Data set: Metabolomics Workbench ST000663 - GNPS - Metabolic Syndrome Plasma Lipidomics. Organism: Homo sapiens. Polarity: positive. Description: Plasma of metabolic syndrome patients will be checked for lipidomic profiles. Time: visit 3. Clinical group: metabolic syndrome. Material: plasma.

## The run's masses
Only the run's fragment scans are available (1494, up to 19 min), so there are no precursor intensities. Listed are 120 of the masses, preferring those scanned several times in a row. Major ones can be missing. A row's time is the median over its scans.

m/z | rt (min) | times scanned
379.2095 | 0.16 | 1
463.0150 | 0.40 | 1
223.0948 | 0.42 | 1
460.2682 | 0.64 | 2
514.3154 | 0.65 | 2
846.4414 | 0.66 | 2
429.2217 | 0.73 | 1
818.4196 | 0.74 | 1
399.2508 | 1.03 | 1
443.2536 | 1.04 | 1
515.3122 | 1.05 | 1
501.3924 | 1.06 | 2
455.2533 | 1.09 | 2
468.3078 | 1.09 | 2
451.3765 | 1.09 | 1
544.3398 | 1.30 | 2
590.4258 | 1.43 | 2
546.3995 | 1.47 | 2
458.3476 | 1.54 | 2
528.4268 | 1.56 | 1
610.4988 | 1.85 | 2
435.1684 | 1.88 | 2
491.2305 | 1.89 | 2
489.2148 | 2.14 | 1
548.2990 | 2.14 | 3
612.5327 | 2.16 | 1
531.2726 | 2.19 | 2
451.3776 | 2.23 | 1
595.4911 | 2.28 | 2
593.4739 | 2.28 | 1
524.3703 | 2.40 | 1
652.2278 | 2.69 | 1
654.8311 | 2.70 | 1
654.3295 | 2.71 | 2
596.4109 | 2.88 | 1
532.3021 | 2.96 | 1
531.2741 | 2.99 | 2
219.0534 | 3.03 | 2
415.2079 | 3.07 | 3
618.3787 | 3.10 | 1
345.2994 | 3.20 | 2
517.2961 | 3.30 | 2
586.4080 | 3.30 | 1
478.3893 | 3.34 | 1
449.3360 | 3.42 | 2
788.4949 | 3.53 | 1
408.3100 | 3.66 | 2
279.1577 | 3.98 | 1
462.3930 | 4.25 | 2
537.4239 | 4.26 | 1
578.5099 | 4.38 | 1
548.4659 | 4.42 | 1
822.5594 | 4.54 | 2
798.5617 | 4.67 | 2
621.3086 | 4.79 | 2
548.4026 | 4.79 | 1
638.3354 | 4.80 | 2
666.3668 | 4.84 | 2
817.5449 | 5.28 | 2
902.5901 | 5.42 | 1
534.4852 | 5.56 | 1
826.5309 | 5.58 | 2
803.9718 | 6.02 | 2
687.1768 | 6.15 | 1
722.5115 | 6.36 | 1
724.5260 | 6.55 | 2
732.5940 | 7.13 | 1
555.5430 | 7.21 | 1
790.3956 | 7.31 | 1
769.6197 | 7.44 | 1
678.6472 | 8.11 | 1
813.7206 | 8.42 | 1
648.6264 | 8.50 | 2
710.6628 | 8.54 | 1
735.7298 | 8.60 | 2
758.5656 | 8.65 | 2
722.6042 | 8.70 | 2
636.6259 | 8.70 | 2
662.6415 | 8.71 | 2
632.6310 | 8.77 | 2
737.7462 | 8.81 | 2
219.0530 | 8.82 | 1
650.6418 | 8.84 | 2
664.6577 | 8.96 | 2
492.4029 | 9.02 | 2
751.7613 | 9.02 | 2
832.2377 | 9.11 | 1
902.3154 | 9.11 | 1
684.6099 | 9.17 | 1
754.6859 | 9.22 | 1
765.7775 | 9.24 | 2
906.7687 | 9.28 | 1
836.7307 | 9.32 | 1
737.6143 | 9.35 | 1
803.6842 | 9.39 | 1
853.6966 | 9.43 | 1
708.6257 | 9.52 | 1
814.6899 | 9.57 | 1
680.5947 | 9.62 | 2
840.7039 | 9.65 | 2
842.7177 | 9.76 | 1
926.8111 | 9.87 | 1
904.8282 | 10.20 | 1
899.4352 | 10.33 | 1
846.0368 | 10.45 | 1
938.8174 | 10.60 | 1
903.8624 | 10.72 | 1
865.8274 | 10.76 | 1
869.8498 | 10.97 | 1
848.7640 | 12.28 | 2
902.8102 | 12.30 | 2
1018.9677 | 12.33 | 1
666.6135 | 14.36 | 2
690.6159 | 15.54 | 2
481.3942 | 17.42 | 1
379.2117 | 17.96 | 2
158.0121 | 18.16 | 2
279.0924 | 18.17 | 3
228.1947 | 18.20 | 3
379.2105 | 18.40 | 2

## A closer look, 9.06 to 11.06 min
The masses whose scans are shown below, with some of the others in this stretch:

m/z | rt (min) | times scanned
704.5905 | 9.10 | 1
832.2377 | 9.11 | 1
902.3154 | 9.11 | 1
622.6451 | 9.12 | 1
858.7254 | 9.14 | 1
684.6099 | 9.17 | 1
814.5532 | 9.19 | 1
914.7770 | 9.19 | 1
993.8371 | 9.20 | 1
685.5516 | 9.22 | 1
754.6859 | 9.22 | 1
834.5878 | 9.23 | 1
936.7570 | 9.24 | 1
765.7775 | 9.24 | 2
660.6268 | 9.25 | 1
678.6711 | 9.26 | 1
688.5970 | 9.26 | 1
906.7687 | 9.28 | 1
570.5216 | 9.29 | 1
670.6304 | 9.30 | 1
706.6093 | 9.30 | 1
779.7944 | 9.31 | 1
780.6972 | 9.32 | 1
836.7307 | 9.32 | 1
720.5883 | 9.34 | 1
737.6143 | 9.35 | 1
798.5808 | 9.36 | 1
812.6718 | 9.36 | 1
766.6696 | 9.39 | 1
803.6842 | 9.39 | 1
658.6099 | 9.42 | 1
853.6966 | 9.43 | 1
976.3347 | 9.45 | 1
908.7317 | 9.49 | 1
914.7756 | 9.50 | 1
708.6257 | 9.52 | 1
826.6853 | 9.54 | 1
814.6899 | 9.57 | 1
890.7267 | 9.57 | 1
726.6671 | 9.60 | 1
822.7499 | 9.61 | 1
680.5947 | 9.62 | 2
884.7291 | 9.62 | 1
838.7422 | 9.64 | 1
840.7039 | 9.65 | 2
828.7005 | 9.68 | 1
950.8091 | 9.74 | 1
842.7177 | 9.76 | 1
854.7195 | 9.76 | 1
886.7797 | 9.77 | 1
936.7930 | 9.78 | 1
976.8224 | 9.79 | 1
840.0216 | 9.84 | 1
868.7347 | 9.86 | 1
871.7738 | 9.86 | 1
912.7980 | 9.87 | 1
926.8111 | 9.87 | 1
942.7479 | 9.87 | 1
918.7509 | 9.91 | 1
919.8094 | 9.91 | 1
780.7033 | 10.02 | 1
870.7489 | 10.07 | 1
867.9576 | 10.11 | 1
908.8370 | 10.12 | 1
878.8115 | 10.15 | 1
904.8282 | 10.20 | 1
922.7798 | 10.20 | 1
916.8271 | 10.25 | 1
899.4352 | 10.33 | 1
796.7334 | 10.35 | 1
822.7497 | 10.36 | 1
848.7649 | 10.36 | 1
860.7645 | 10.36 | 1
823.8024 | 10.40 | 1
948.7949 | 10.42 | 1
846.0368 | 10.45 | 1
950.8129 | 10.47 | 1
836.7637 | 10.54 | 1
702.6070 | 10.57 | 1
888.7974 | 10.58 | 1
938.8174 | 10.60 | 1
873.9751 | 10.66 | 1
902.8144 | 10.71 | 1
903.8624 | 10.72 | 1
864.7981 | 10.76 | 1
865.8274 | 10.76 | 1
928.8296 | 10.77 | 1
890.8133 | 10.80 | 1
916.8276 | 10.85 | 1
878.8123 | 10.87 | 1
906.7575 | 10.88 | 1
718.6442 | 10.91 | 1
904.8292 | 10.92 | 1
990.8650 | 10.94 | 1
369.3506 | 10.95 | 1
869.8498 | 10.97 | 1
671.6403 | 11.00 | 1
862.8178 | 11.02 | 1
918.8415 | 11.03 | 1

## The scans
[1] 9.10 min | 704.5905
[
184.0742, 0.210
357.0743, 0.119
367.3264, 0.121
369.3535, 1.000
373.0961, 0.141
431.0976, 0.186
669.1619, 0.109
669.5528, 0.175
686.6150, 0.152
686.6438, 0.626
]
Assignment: Ion formula probably C45H79NNaO3+. This ion alone may not settle the call.

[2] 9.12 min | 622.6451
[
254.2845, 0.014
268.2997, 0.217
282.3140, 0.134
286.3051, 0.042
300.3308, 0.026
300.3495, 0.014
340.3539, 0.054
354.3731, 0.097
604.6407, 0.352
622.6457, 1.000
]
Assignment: Ion C41H84NO2+, likely [M+H]+ of C41H83NO2; structure open.
Chance of each structure for C41H83NO2 [M+H]+:
  CCCCCCCCCCCCCCCCCCCCCCC(=O)NC(C)C(O)CCCCCCCCCCCCCCC (in silico) 0.19
  not listed 0.81

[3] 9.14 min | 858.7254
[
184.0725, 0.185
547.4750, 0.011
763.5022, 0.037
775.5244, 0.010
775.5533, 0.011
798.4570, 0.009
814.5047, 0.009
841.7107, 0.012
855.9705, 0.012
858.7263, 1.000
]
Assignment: ether phosphatidylcholine; PC O-42:1; C50H100NO7P; [M+H]+.

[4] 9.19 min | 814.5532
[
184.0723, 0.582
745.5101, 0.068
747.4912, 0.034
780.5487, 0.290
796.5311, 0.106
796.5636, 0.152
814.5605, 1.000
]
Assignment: Ion C44H81NO10P+, likely [M+H]+ of C44H80NO10P; structure open. This scan alone may not settle the call.

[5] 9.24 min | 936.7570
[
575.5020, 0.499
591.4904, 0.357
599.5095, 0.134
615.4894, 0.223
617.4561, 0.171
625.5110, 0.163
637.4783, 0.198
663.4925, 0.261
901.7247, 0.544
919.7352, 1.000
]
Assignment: The ion is C57H103NNaO7+. This ion alone may not settle the call.

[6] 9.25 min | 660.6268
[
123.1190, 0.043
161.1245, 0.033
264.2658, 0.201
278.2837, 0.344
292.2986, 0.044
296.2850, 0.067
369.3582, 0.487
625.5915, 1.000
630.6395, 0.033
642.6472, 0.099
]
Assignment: Precursor loses H2O + NH3 to 625.5915. Ranked ion formulas (unconfirmed): C43H82NO3+ 0.79.

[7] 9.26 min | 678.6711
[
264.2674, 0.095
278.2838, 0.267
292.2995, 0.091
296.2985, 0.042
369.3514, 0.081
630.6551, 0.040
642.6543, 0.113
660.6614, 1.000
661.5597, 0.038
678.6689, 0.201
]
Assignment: Ion C44H88NO3+, likely [M+H]+ of C44H87NO3; structure open. Likely class: Sphingolipids.

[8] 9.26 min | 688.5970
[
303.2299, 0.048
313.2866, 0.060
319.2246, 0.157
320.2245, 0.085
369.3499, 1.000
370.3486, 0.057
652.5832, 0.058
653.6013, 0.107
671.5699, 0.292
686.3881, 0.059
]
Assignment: CE 20:5, C47H74O2, [M+NH4]+; cholesteryl ester by its class-specific fragments.

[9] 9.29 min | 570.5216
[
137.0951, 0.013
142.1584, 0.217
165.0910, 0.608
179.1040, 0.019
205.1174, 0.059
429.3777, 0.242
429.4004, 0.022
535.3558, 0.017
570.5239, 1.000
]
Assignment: The ion is C38H68NO2+. Likely class: Prenol lipids.

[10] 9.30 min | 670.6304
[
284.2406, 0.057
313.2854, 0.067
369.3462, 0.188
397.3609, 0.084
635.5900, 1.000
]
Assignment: Ion formula probably C41H84NO5+.

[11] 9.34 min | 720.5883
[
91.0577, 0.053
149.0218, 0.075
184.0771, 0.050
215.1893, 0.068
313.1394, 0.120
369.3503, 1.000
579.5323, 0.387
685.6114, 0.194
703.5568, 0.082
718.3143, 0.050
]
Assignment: Tentatively CCCCCC(O)C=CC1C(=O)C=CC1CC=CCCCC(=O)OC1CCC2(C)C(=CCC3C2CCC2(C)C(C(C)CCCC(C)C)CCC32)C1 or a related isomer (C47H74O4, [M+NH4]+).
Chance of each structure for C47H74O4 [M+NH4]+:
  CCCCCC(O)C=CC1C(=O)C=CC1CC=CCCCC(=O)OC1CCC2(C)C(=CCC3C2CCC2(C)C(C(C)CCCC(C)C)CCC32)C1 0.39
  not listed 0.61

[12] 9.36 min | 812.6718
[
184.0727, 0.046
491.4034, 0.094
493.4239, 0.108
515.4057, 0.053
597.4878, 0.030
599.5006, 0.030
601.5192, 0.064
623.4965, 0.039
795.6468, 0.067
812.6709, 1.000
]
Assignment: Level 4: C51H90NO6+.

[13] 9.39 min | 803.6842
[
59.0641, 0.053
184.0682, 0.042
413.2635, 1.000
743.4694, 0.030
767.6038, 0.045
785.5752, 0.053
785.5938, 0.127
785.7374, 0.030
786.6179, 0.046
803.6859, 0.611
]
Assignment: The ion is C49H91N2O6+. This ion alone may not settle the call.

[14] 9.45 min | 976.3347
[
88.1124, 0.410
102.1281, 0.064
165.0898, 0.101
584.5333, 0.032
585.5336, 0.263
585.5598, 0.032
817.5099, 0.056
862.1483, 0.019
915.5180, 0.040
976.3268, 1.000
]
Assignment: Low-mass fragments fit 102.1281 C6H16N+, 88.1124 C5H14N+.

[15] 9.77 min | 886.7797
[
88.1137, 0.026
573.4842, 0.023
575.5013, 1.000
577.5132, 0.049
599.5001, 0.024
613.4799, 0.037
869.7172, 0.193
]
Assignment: Ion C56H104NO6+, likely [M+NH4]+ of C56H100O6; structure open.

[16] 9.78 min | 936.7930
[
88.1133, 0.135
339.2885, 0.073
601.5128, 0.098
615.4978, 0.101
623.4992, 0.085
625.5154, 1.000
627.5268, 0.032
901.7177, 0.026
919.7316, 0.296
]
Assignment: Ion C60H106NO6+, likely [M+NH4]+ of C60H102O6; structure open.

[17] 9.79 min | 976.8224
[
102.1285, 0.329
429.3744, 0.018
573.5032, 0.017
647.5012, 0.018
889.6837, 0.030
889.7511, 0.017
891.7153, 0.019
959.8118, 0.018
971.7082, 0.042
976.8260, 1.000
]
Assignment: Ion formula probably C63H110NO6+. This scan alone may not settle the call.

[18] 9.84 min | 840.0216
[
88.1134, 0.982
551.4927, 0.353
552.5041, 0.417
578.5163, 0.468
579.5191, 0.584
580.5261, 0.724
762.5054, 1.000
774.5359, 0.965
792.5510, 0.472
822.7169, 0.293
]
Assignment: Low-mass fragments fit 88.1134 C5H14N+.

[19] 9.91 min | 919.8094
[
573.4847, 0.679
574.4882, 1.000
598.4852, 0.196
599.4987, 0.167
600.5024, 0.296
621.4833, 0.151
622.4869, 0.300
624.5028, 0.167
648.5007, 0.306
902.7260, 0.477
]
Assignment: Ion formula probably C57H108NO7+. The selected precursor is its M+1 isotope peak.

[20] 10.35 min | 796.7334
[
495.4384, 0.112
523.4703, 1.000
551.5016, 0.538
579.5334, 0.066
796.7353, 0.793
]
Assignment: [M+NH4]+ of TG 46:0, C49H94O6 (rule-based lipid annotation). Only the total of carbons and double bonds is known.

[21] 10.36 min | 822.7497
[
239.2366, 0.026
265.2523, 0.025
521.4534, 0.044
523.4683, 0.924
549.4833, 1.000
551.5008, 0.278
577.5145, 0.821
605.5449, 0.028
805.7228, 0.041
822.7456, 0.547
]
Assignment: Level 3: TG 48:1 | C51H96O6 | [M+NH4]+. Only the total of carbons and double bonds is known.

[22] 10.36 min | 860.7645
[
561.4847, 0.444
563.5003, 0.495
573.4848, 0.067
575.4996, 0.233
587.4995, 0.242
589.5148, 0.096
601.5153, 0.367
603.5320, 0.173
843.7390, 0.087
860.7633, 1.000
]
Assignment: [M+NH4]+ of TG 51:3, C54H98O6 (rule-based lipid annotation).

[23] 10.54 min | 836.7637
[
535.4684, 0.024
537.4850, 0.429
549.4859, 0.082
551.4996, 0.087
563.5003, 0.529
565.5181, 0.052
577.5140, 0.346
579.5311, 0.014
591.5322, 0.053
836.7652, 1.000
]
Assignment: Level 3: TG 49:1 | C52H98O6 | [M+NH4]+.

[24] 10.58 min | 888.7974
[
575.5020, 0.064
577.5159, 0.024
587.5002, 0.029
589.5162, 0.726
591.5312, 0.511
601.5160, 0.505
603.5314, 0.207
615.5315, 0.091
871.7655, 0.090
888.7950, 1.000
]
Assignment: Lipid: TG 53:3 (C56H102O6, [M+NH4]+).

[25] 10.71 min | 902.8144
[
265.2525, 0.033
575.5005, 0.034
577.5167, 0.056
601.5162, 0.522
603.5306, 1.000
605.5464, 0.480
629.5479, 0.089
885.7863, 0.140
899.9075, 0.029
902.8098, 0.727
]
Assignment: Lipid: TG 54:3 (C57H104O6, [M+NH4]+).

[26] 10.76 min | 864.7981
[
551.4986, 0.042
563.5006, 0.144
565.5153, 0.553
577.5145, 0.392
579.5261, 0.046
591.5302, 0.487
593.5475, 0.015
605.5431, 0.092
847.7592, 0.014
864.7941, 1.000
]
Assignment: Level 3: TG 51:1 | C54H102O6 | [M+NH4]+. Sum composition; the individual chains are not resolved.

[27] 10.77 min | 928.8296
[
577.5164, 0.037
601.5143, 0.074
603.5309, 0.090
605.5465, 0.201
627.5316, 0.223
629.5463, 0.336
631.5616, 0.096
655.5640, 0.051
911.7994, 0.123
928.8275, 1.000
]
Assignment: Ion formula probably C59H110NO6+. This scan alone may not settle the call.

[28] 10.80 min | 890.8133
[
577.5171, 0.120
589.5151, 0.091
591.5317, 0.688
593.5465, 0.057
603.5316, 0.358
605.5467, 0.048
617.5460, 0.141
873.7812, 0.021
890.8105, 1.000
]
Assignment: Lipid: TG 53:2 (C56H104O6, [M+NH4]+).

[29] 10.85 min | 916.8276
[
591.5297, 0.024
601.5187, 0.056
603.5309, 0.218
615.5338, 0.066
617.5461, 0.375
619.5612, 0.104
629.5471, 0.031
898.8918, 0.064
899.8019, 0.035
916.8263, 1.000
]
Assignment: [M+NH4]+ of TG 55:3, C58H106O6 (rule-based lipid annotation).

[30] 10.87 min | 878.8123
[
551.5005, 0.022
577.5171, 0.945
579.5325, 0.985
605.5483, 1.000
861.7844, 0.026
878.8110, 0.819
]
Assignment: triacylglycerol; TG 52:1; C55H104O6; [M+NH4]+. Only the total of carbons and double bonds is known.

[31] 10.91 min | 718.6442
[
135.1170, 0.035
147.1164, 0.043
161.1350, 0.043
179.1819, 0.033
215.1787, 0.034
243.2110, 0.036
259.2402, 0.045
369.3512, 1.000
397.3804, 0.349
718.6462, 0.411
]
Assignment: Fragments are those of a cholesteryl ester. Mass fits CE 22:4, C49H80O2, as [M+NH4]+.

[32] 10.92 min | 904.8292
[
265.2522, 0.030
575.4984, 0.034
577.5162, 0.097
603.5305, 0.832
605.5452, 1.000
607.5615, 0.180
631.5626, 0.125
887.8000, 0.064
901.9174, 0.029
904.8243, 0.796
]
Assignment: Lipid: TG 54:2 (C57H106O6, [M+NH4]+). Only the total of carbons and double bonds is known.

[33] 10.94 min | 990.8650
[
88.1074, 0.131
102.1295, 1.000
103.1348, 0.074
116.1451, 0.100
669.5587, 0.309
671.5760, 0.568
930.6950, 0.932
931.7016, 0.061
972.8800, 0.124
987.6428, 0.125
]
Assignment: Ion formula probably C59H117NNaO8+. This ion alone may not settle the call.

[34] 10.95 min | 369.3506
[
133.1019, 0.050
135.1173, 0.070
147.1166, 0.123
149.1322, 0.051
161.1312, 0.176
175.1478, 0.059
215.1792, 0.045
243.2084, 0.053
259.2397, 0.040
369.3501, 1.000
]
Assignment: [M+H-H2O]+ of C27H46O; best candidate, uncertain: Cholesterol, CC(C)CCCC(C)C1CCC2C3CC=C4CC(O)CCC4(C)C3CCC12C. Likely class: Steroids and steroid derivatives.
Chance of each structure for C27H46O [M+H-H2O]+:
  Cholesterol, CC(C)CCCC(C)C1CCC2C3CC=C4CC(O)CCC4(C)C3CCC12C 0.61
  not listed 0.39

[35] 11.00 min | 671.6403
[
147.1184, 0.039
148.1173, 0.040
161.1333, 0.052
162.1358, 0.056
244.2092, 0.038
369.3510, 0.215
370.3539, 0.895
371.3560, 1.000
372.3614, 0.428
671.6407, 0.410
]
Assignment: Low-mass fragments fit 161.1333 C12H17+. Ranked ion formulas (unconfirmed): C44H83N2O2+ 0.69.

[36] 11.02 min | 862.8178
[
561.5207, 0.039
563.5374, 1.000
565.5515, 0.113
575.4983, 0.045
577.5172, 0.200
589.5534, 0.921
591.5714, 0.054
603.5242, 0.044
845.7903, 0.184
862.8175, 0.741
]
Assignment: [M+NH4]+ of TG O-52:2, C55H104O5; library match, given at the level the spectrum supports.

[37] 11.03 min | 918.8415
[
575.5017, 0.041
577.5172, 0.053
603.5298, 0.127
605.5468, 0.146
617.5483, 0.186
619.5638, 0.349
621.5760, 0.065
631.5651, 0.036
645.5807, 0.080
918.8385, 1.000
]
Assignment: [M+NH4]+ of TG 55:2, C58H108O6 (rule-based lipid annotation). Sum composition; the individual chains are not resolved.

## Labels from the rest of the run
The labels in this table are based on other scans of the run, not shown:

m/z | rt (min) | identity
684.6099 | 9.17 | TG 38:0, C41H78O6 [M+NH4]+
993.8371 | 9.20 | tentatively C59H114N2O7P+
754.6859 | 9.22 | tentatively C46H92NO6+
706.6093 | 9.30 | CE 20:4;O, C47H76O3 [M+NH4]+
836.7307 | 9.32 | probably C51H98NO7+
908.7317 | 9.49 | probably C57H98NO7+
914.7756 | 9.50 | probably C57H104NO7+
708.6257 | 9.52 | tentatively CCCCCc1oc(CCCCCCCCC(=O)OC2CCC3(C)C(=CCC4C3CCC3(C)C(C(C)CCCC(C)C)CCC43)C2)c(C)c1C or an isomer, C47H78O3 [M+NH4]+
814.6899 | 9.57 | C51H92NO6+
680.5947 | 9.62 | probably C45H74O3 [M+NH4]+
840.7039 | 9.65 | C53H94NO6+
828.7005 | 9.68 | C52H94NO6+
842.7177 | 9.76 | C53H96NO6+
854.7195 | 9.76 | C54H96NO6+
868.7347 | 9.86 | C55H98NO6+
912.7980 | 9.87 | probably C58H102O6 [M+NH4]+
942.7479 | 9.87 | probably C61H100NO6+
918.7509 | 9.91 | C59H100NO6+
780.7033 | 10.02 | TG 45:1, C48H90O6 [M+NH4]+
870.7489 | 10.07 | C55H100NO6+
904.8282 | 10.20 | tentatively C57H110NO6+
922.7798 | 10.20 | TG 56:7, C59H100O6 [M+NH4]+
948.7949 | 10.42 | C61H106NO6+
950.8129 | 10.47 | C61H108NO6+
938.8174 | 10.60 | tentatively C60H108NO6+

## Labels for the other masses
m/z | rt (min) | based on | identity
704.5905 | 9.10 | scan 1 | tentatively C45H79NNaO3+
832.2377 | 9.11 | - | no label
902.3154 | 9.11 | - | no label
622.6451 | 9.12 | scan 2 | probably C41H83NO2 [M+H]+
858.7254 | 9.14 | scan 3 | PC O-42:1, C50H100NO7P [M+H]+
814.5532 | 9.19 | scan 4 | probably C44H80NO10P [M+H]+
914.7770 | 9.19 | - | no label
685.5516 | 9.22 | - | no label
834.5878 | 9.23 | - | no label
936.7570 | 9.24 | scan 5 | probably C57H103NNaO7+
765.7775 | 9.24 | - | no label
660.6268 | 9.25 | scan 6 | no label
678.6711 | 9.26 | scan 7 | probably C44H87NO3 [M+H]+
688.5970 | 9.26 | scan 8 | CE 20:5, C47H74O2 [M+NH4]+
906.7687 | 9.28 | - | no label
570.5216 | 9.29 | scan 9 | C38H68NO2+
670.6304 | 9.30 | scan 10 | tentatively C41H84NO5+
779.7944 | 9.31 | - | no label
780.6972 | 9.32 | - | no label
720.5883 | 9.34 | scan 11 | tentatively CCCCCC(O)C=CC1C(=O)C=CC1CC=CCCCC(=O)OC1CCC2(C)C(=CCC3C2CCC2(C)C(C(C)CCCC(C)C)CCC32)C1 or an isomer, C47H74O4 [M+NH4]+
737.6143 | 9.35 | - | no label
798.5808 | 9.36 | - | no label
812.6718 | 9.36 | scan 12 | C51H90NO6+
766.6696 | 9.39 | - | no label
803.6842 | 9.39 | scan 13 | probably C49H91N2O6+
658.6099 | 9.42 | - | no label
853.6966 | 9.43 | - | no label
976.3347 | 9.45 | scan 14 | no label
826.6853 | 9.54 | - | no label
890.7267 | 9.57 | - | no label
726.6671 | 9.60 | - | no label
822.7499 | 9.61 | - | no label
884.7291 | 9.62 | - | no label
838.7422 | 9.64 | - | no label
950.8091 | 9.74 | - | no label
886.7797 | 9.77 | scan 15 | probably C56H100O6 [M+NH4]+
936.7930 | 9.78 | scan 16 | probably C60H102O6 [M+NH4]+
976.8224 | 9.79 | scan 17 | tentatively C63H110NO6+
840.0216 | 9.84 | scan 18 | no label
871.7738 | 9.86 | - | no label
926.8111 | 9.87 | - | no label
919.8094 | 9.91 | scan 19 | perhaps an isotope peak of C57H108NO7+
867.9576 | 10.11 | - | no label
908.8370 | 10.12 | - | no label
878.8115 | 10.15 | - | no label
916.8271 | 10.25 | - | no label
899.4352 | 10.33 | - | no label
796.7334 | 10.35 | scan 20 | TG 46:0, C49H94O6 [M+NH4]+
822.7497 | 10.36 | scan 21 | TG 48:1, C51H96O6 [M+NH4]+
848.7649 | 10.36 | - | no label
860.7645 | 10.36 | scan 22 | TG 51:3, C54H98O6 [M+NH4]+
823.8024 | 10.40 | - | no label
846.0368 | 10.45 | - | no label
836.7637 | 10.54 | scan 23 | TG 49:1, C52H98O6 [M+NH4]+
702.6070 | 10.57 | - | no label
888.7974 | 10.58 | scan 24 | TG 53:3, C56H102O6 [M+NH4]+
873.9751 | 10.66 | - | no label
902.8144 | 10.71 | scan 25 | TG 54:3, C57H104O6 [M+NH4]+
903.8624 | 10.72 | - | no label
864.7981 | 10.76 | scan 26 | TG 51:1, C54H102O6 [M+NH4]+
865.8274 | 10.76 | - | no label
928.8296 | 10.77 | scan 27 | tentatively C59H110NO6+
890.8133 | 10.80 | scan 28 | TG 53:2, C56H104O6 [M+NH4]+
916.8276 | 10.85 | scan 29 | TG 55:3, C58H106O6 [M+NH4]+
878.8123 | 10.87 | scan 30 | TG 52:1, C55H104O6 [M+NH4]+
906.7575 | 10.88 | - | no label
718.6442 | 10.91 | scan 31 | CE 22:4, C49H80O2 [M+NH4]+
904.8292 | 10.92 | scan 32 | TG 54:2, C57H106O6 [M+NH4]+
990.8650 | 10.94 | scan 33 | tentatively C59H117NNaO8+
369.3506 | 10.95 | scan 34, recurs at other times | tentatively Cholesterol, C27H46O [M+H-H2O]+ (perhaps background, or a peak's tail)
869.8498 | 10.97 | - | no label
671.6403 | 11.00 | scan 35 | no label
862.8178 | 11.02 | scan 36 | putatively TG O-52:2, C55H104O5 [M+NH4]+
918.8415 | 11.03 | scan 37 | TG 55:2, C58H108O6 [M+NH4]+